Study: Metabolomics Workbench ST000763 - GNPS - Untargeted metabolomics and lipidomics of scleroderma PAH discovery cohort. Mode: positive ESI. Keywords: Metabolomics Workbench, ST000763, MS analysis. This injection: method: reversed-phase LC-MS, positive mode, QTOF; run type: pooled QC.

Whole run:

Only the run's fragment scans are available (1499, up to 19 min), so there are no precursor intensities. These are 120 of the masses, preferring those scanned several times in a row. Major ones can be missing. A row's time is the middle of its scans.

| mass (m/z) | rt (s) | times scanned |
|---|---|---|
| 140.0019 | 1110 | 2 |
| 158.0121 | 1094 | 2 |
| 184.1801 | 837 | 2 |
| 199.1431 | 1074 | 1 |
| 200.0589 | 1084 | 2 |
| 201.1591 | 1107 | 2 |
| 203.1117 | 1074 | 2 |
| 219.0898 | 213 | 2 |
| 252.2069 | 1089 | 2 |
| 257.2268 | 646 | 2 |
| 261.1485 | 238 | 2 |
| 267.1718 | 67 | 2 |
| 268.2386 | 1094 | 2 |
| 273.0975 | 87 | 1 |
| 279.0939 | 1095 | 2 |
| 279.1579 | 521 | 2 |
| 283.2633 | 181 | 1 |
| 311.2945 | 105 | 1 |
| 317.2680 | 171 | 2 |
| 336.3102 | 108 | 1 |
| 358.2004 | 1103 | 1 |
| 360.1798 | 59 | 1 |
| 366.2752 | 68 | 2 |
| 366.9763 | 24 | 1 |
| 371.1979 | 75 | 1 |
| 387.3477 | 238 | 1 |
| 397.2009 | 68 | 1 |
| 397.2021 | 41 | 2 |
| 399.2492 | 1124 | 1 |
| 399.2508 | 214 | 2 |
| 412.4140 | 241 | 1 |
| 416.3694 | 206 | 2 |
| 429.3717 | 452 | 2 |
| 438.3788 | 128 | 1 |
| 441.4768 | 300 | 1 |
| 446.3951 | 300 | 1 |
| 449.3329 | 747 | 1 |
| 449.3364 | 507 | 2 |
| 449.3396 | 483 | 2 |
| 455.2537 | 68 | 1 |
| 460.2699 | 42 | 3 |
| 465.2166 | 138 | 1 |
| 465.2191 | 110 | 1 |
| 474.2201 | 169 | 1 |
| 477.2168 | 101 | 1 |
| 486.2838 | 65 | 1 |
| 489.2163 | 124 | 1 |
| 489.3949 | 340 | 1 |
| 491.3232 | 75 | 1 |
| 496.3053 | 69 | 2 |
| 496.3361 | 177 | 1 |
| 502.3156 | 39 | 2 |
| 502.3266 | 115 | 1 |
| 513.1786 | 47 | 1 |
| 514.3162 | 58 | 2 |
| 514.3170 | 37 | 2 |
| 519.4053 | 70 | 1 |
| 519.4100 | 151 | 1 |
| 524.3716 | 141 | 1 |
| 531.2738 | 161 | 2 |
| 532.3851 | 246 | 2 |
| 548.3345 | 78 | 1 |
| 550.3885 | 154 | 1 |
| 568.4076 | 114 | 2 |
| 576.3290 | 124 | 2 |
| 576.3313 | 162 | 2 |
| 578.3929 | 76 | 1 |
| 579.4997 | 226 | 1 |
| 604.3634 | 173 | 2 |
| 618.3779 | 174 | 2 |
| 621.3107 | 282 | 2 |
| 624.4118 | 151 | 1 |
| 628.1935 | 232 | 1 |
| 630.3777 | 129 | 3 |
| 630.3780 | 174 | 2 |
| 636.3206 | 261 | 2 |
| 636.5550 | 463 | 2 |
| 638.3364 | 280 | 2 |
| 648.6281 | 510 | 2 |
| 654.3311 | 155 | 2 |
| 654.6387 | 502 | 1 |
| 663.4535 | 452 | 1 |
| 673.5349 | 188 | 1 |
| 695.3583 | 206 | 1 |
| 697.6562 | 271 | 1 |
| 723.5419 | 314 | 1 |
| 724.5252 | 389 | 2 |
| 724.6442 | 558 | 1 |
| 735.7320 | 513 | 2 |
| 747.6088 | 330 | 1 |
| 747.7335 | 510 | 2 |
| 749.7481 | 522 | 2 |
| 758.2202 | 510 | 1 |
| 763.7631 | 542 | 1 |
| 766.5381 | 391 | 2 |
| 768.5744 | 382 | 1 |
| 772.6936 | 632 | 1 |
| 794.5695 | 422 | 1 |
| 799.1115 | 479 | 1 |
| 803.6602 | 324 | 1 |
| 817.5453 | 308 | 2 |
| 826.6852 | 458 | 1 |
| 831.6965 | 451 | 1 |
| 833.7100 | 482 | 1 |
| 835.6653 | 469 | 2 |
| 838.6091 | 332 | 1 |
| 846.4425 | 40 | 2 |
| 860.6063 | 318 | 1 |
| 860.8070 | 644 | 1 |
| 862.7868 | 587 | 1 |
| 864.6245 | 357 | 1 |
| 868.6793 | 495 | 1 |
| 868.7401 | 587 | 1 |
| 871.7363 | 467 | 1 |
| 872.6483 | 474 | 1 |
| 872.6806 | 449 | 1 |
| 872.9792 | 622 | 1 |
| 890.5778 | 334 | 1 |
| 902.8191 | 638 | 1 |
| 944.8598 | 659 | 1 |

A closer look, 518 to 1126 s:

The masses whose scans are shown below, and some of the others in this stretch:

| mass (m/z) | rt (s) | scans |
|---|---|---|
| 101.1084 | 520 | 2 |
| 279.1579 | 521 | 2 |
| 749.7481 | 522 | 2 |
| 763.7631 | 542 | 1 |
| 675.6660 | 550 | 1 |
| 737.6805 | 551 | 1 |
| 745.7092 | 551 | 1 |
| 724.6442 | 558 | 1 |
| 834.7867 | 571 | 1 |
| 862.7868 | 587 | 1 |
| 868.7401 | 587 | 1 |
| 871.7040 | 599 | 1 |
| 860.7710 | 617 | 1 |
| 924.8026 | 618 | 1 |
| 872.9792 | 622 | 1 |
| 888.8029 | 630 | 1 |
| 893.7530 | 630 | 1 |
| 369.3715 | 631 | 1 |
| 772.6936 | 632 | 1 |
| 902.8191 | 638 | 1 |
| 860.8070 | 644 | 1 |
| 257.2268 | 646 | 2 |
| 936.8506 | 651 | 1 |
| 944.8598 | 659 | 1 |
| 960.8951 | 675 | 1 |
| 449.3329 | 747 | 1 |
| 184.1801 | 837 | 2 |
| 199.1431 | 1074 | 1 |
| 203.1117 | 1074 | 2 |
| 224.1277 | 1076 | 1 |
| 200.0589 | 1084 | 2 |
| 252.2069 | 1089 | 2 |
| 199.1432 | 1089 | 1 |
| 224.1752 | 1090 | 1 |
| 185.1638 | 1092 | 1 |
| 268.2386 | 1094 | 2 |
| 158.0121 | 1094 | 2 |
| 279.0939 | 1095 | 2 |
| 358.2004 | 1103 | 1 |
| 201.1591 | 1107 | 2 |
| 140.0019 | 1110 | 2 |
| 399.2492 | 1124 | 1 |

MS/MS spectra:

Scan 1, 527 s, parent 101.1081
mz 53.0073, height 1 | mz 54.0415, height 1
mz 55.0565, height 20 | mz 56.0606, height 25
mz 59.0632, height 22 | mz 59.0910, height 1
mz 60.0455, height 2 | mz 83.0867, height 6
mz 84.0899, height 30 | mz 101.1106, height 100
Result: Not annotated.

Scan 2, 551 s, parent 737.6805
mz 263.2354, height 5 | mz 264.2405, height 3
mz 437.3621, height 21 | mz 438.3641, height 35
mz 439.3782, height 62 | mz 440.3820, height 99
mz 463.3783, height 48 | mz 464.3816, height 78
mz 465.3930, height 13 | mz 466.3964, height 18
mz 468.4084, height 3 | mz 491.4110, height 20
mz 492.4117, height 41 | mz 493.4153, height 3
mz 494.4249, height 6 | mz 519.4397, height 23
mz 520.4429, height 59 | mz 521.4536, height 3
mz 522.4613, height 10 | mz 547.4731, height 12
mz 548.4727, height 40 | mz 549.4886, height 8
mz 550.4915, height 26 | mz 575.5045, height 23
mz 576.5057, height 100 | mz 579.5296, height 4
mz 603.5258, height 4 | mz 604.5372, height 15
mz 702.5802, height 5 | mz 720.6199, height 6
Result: Tentative composition C46H90NO5+. The selected precursor is its M+1 isotope peak.

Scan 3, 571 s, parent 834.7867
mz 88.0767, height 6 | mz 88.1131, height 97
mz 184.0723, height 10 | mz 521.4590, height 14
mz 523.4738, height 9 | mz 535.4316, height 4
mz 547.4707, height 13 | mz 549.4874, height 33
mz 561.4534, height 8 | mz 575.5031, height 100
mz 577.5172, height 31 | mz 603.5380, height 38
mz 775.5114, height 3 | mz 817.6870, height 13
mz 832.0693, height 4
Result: Fragments with one fitting formula: 88.1131 C5H14N+, 88.0767 C4H10NO+.

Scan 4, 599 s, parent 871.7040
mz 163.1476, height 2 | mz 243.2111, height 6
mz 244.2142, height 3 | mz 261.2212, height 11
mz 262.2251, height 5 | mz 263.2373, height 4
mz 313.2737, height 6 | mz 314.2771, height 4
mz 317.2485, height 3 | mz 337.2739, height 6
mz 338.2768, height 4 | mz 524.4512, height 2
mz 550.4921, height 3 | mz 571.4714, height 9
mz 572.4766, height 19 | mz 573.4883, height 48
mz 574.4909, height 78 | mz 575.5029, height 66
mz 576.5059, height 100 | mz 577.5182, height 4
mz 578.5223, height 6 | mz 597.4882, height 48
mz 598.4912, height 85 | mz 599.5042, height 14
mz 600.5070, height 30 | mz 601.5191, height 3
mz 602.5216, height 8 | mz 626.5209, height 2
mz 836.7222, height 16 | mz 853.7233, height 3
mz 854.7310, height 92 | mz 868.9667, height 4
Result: Tentative composition C52H96NaO8+. This ion alone may not settle the call. Confidence 0.50.
Peaks: 598.4912: C37H67NaO4+•; 597.4882: C37H66NaO4+; 313.2737: C19H37O3+; 261.2212: C18H29O+; 243.2111: C18H27+

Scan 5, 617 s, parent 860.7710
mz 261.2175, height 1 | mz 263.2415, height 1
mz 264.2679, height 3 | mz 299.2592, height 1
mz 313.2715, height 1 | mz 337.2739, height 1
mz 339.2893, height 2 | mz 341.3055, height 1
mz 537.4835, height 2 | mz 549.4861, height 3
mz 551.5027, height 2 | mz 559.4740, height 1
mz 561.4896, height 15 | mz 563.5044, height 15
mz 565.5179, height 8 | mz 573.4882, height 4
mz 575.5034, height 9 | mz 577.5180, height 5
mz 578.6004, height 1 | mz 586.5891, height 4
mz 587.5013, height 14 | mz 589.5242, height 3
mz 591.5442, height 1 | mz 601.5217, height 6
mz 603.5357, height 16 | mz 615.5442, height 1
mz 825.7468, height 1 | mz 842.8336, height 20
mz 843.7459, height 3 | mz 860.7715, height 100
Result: The ion is C54H102NO6+. Confidence 1.00. Likely class: Glycerolipids.
Peaks: 860.7715: precursor; 843.7459: C54H99O6+; 603.5357: C39H71O4+; 601.5217: C39H69O4+; 587.5013: C38H67O4+; 586.5891: C40H76NO+; 577.5180: C37H69O4+; 575.5034: C37H67O4+; 573.4882: C37H65O4+; 565.5179: C36H69O4+; 563.5044: C36H67O4+; 561.4896: C36H65O4+; 559.4740: C36H63O4+; 551.5027: C35H67O4+; 549.4861: C35H65O4+; 339.2893: C21H39O3+; 264.2679: C18H34N+

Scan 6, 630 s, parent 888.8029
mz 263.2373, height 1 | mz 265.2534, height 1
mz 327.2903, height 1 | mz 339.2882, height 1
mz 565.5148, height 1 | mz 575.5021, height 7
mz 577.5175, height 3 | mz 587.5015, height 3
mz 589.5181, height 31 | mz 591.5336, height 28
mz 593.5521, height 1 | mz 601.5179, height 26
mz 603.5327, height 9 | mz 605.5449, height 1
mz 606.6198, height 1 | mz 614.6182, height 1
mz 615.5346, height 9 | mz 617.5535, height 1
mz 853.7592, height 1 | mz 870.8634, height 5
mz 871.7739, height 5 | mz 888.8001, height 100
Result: triacylglycerol; TG 53:3; C56H102O6; [M+NH4]+.
Peaks: 888.8001: precursor; 871.7739: C56H103O6+; 615.5346: C40H71O4+; 603.5327: C39H71O4+; 601.5179: C39H69O4+; 591.5336: C38H71O4+; 589.5181: C38H69O4+; 587.5015: C38H67O4+; 577.5175: C37H69O4+; 575.5021: C37H67O4+

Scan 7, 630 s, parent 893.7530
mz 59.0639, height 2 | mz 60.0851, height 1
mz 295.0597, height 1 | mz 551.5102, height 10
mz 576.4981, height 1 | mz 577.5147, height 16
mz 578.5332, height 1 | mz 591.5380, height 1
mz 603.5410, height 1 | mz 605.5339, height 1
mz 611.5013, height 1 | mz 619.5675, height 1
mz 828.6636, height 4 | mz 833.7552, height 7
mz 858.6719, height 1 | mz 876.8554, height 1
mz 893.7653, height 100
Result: Comes out with scan 6, and together they fit one molecule, C56H102O6, as [M+NH4]+ there and [M+Na]+ here. That would make the ion C56H102NaO6+.

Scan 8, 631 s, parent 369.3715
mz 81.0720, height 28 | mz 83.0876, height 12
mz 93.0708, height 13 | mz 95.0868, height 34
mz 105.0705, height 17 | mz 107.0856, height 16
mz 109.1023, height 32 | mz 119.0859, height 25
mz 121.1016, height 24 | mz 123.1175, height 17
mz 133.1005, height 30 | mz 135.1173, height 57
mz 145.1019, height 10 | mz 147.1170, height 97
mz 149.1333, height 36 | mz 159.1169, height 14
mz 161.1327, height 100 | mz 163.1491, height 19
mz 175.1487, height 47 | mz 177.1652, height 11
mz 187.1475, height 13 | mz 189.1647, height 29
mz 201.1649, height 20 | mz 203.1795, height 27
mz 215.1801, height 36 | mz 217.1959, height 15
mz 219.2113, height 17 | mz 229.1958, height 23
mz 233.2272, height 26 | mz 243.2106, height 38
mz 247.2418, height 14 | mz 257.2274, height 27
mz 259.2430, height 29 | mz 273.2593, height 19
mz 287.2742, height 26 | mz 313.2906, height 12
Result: Fragments with one fitting formula: 163.1491 C12H19+, 161.1327 C12H17+, 159.1169 C12H15+, 149.1333 C11H17+, 147.1170 C11H15+, 145.1019 C11H13+, 135.1173 C10H15+, 123.1175 C9H15+, 121.1016 C9H13+, 119.0859 C9H11+, 109.1023 C8H13+, 107.0856 C8H11+, 105.0705 C8H9+, 95.0868 C7H11+, 93.0708 C7H9+. Ranked ion formulas (unconfirmed): C24H49O2+ 0.43.

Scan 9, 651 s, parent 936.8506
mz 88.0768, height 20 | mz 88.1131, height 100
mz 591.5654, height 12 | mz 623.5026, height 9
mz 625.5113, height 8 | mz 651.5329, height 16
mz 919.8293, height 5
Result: Fragments with one fitting formula: 88.1131 C5H14N+, 88.0768 C4H10NO+.

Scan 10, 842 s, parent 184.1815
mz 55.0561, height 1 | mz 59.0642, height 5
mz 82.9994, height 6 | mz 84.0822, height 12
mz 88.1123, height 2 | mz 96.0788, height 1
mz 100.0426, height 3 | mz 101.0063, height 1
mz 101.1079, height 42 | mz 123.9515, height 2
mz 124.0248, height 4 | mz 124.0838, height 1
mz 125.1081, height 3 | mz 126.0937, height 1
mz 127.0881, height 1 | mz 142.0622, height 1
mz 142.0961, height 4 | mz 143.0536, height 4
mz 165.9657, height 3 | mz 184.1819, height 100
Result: Tentative composition C10H22N3+. This ion alone may not settle the call. Confidence 0.64.
Peaks: 184.1819: precursor; 125.1081: C7H13N2+; 101.1079: C5H13N2+; 88.1123: C5H14N+

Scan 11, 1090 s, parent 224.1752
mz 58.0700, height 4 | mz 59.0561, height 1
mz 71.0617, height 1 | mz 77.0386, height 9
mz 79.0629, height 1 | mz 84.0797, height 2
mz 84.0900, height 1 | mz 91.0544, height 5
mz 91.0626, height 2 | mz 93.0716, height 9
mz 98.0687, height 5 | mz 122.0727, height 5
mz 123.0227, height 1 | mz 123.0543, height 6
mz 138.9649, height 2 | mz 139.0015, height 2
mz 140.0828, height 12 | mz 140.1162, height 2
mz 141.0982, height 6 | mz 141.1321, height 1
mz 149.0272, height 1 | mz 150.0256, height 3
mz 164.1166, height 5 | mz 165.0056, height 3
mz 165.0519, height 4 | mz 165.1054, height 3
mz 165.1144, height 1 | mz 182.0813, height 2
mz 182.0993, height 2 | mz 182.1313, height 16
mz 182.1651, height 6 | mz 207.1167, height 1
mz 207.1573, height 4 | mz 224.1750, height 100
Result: Precursor loses C2H2O to 182.1651. Fragments with one fitting formula: 91.0544 C7H7+, 77.0386 C6H5+. Often a marker: 91.0544 (benzyl or tropylium); isomers are possible.

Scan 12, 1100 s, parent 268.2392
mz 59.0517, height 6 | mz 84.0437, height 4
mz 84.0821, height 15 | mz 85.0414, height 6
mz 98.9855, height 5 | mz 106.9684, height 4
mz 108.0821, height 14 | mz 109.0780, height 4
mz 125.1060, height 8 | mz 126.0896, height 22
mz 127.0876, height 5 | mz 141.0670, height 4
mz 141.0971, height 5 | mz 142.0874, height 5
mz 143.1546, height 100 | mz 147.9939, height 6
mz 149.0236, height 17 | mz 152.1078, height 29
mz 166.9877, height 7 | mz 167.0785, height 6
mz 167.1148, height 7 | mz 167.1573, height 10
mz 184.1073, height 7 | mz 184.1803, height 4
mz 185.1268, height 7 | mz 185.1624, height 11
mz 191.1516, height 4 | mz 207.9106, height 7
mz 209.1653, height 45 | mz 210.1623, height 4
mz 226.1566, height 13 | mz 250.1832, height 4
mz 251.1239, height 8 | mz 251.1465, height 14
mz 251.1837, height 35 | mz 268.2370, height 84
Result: Precursor loses C3H9N to 209.1653. Fragments with one fitting formula: 152.1078 C9H14NO+, 143.1546 C8H19N2+, 127.0876 C6H11N2O+.

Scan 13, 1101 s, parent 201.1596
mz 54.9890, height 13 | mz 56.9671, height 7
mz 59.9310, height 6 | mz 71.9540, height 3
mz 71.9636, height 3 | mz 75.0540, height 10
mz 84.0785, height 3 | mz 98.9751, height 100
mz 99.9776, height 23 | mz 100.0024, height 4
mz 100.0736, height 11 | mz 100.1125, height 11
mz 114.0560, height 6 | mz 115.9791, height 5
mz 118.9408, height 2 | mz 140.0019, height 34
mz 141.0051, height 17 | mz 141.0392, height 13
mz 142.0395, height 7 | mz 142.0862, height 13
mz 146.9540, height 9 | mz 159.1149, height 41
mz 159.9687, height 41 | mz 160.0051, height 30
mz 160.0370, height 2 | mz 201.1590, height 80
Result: Tentative composition C10H21N2O2+. The call may need more than this one scan. Some main peaks are unassigned, so the spectrum may be mixed.

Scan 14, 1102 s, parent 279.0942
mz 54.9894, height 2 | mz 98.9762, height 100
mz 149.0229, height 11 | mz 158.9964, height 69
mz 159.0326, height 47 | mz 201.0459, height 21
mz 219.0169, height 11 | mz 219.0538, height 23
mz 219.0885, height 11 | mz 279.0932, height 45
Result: The ion is C18H16OP+. Some main peaks are unassigned, so the spectrum may be mixed.

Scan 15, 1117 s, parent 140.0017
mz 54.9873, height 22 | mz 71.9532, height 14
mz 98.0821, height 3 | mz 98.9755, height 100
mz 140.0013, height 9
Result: Likely inorganic or metal-containing ion. Confidence 0.80.

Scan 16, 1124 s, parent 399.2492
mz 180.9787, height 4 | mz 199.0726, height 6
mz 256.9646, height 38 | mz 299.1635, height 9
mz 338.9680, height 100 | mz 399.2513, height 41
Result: Tentative composition C18H40O7P+. Some main peaks are unassigned, so the spectrum may be mixed.

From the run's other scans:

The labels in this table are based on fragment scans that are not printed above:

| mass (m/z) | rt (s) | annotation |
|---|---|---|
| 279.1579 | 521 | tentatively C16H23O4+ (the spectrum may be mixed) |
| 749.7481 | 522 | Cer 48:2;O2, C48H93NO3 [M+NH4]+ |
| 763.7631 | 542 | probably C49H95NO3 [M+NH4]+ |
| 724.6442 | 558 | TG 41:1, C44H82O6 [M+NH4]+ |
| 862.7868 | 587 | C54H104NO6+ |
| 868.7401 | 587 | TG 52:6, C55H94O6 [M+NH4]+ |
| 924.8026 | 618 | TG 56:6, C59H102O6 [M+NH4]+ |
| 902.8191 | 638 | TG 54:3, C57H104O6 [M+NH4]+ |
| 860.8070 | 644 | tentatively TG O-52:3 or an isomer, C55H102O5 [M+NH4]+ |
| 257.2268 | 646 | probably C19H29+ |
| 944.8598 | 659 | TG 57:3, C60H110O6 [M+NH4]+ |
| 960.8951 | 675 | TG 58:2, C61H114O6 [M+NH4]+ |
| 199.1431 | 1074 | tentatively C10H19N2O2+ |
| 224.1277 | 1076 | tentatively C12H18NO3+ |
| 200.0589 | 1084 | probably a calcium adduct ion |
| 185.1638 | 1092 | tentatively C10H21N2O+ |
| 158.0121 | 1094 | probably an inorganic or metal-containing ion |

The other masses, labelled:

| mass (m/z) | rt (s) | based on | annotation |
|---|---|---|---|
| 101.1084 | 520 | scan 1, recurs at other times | unknown (perhaps background, or a peak's tail) |
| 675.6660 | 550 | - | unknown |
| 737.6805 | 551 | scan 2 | perhaps an isotope peak of C46H90NO5+ |
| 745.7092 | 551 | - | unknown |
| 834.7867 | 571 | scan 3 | unknown |
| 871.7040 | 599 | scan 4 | tentatively C52H96NaO8+ |
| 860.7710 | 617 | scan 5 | C54H102NO6+ |
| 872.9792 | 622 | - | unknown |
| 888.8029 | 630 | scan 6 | TG 53:3, C56H102O6 [M+NH4]+ |
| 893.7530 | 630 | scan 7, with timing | probably [M+Na]+ of the molecule that gives 888.8029 (TG 53:3) |
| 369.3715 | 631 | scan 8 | unknown |
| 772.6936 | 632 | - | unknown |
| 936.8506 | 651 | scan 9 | unknown |
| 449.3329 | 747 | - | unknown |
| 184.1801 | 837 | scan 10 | tentatively C10H22N3+ |
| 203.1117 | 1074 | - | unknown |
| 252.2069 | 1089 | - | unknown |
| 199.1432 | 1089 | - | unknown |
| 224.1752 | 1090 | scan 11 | unknown |
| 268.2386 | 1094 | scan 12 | unknown |
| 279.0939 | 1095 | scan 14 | probably C18H16OP+ (the spectrum may be mixed) |
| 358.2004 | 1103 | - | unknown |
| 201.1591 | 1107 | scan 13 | tentatively C10H21N2O2+ (the spectrum may be mixed) |
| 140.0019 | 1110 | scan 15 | probably an inorganic or metal-containing ion |
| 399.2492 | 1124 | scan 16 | tentatively C18H40O7P+ (the spectrum may be mixed) |

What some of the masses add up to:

- At 630 s, 2 masses probably come from one molecule, TG 53:3 (C56H102O6): 888.8029 [M+NH4]+ and 893.7530 [M+Na]+.